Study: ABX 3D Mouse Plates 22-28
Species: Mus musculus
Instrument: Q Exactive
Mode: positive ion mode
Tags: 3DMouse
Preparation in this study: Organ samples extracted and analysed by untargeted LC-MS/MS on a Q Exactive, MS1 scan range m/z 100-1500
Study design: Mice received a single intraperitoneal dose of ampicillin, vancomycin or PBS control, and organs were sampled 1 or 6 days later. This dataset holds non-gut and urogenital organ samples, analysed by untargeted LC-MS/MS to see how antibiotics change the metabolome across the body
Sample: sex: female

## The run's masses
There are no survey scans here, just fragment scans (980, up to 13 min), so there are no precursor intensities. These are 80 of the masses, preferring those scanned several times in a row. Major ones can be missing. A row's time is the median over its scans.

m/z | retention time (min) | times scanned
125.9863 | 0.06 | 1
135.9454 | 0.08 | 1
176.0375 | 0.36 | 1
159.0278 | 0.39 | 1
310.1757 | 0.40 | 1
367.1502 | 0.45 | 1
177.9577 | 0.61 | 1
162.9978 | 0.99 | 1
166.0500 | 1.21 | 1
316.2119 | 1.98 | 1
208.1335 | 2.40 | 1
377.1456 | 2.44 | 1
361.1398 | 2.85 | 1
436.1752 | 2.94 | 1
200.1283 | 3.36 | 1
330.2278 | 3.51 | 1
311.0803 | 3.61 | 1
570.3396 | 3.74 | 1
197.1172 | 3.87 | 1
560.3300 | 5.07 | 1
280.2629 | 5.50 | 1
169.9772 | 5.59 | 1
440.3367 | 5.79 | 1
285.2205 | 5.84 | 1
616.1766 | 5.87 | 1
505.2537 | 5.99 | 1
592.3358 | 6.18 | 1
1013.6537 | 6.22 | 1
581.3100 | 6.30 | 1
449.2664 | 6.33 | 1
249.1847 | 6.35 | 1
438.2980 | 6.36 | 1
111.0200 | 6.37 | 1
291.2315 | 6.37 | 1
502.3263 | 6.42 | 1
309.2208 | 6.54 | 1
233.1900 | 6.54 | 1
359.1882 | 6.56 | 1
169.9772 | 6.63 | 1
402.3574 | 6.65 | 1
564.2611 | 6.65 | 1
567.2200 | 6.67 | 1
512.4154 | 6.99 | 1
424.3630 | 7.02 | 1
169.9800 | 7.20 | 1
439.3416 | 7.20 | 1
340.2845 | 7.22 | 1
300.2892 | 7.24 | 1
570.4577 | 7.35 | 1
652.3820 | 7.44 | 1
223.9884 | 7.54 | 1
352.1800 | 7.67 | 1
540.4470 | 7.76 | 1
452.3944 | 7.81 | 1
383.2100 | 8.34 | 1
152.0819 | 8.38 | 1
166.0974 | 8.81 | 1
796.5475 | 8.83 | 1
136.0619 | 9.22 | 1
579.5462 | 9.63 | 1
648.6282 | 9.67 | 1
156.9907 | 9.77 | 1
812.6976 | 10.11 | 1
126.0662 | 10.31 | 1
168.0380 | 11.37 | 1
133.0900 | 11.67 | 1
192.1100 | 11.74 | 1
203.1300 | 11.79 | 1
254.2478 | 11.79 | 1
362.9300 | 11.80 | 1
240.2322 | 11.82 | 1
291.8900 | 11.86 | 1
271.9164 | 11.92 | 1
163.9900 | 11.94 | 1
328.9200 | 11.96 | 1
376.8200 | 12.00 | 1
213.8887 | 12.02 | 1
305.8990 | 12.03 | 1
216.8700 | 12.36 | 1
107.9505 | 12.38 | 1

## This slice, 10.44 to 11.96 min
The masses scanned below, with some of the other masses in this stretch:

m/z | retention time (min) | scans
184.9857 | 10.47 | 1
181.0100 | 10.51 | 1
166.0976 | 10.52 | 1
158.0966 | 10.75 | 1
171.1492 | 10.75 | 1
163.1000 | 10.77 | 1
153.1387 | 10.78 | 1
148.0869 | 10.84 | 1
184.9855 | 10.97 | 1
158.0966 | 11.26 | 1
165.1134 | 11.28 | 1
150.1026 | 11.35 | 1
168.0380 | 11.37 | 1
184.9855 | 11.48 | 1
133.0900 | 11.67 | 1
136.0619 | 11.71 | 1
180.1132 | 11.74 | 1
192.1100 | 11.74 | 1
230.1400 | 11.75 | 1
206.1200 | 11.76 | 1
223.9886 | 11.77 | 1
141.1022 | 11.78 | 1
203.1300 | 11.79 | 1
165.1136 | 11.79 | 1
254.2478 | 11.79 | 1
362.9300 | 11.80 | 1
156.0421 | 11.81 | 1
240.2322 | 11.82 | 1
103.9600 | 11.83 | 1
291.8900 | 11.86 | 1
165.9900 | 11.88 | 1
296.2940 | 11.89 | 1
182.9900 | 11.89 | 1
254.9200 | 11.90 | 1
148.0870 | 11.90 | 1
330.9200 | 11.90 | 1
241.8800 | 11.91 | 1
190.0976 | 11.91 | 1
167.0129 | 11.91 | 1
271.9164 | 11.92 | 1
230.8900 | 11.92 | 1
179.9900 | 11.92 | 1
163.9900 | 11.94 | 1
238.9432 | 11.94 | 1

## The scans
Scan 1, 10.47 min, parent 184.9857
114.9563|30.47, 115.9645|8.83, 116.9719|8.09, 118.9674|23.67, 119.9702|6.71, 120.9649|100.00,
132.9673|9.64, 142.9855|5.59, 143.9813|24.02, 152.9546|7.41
Reads as inorganic or metal-containing ion. Confidence 0.80.

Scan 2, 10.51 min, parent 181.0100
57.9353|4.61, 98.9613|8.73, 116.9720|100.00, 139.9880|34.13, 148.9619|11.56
Reads as inorganic or metal-containing ion. Confidence 0.80.

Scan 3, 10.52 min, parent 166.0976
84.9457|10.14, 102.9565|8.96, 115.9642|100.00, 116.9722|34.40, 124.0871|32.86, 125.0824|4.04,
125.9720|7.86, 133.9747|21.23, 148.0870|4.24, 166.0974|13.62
The ion is C8H12N3O+. A better scan would help confirm this. Some main peaks are unassigned, so the spectrum may be mixed.

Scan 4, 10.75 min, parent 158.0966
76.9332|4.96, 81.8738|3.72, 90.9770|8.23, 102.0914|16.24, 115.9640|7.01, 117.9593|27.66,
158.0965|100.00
Reads as inorganic or metal-containing ion. A better scan would help confirm this. Confidence 0.78.

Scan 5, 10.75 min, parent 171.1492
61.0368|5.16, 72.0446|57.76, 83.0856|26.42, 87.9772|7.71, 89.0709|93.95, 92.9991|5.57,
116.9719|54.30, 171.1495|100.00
Tentatively 3-Cyclohexyl-1,1-dimethylurea, CN(C)C(=O)NC1CCCCC1 (C9H18N2O, [M+H]+). Confidence 0.57.
Candidates for C9H18N2O [M+H]+, with the chance of each:
  3-Cyclohexyl-1,1-dimethylurea, CN(C)C(=O)NC1CCCCC1 (57%)
  not listed (43%)
Annotated peaks:
  171.1495 = C9H19N2O+ (precursor)
  89.0709 = C3H9N2O+
  83.0856 = C6H11+
  72.0446 = C3H6NO+

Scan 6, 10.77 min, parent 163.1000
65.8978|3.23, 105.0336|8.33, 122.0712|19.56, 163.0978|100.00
Ion formula probably C8H11N4+. Confidence 0.89.
Annotated peaks:
  163.0978 = C8H11N4+ (precursor)
  122.0712 = C6H8N3+

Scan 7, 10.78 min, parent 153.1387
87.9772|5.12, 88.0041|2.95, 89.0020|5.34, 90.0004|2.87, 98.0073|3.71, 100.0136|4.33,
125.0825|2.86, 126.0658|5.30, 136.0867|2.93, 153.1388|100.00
Ion formula probably C9H17N2+. A better scan would help confirm this.

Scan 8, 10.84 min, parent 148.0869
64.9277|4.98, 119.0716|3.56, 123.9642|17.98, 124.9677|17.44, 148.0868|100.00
The ion is C8H10N3+. A better scan would help confirm this.

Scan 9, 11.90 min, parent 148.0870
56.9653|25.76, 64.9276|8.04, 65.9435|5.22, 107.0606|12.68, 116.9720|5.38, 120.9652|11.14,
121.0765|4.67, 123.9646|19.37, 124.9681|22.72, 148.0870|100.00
Ion formula probably C8H10N3+.

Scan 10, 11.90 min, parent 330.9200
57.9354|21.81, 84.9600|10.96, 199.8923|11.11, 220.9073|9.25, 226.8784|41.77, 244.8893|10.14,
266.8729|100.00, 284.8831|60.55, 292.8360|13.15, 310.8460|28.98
Reads as inorganic or metal-containing ion. Confidence 0.80.

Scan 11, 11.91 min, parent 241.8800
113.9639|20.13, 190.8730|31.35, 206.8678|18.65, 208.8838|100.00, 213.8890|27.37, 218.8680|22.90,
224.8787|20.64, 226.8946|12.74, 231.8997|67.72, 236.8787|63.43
Reads as inorganic or metal-containing ion. Confidence 0.80.

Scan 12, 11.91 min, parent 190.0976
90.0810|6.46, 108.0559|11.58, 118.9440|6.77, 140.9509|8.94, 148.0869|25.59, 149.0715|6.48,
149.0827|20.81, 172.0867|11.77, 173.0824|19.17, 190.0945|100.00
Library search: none. No confident formula. Precursor loses H2O to 172.0867, C2H2O to 148.0869. Small ions: 172.0867 C10H10N3+, 148.0869 C8H10N3+, 108.0559 C5H6N3+.

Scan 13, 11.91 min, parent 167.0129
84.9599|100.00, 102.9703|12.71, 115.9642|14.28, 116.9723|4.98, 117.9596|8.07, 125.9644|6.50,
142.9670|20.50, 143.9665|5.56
Reads as inorganic or metal-containing ion. Confidence 0.80.

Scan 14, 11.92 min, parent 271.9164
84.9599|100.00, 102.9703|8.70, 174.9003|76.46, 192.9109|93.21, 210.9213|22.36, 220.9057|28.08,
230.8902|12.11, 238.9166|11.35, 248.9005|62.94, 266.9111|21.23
Reads as inorganic or metal-containing ion. Confidence 0.80.

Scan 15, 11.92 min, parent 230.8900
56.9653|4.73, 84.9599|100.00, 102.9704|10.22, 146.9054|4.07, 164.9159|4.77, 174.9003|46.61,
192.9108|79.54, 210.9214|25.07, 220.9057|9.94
Reads as inorganic or metal-containing ion. Confidence 0.80.

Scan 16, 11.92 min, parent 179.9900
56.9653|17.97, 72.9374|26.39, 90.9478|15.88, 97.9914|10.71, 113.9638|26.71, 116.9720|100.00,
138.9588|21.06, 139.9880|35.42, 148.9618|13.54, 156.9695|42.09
Reads as inorganic or metal-containing ion. Confidence 0.80.

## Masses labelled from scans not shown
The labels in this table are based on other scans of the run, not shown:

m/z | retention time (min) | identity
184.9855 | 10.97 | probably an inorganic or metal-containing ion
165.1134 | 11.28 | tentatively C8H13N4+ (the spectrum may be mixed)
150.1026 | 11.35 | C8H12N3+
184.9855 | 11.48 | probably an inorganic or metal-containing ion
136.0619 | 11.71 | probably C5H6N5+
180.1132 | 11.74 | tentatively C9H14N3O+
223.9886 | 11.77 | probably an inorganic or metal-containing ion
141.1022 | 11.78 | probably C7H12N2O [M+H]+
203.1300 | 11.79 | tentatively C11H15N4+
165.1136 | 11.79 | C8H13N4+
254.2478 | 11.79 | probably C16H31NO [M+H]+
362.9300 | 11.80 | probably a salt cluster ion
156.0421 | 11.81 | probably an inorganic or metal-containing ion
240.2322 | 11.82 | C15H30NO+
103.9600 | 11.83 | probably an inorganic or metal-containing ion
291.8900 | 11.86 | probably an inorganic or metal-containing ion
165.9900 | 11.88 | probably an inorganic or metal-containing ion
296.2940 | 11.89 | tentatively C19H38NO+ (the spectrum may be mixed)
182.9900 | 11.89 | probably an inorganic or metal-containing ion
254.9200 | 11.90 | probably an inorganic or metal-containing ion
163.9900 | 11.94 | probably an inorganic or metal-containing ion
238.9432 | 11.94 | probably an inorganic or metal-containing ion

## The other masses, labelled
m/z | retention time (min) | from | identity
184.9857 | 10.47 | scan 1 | probably an inorganic or metal-containing ion
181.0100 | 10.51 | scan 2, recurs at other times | probably an inorganic or metal-containing ion (perhaps background, or a peak's tail)
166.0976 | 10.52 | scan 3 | probably C8H12N3O+ (the spectrum may be mixed)
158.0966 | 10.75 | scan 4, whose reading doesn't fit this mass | unknown
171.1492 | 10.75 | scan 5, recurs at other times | tentatively 3-Cyclohexyl-1,1-dimethylurea, C9H18N2O [M+H]+ (perhaps background, or a peak's tail)
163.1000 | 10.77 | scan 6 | tentatively C8H11N4+
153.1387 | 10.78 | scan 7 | tentatively C9H17N2+
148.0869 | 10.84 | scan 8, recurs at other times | probably C8H10N3+ (perhaps background, or a peak's tail)
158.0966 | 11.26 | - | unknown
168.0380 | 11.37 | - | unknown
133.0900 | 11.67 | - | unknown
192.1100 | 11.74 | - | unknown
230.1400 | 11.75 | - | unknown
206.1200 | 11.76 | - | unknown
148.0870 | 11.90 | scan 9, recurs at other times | tentatively C8H10N3+ (perhaps background, or a peak's tail)
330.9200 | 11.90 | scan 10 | probably an inorganic or metal-containing ion
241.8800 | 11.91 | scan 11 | probably an inorganic or metal-containing ion
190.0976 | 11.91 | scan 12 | unknown
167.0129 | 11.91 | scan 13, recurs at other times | probably an inorganic or metal-containing ion (perhaps background, or a peak's tail)
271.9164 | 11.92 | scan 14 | probably an inorganic or metal-containing ion
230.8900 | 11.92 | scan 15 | probably an inorganic or metal-containing ion
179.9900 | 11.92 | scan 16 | probably an inorganic or metal-containing ion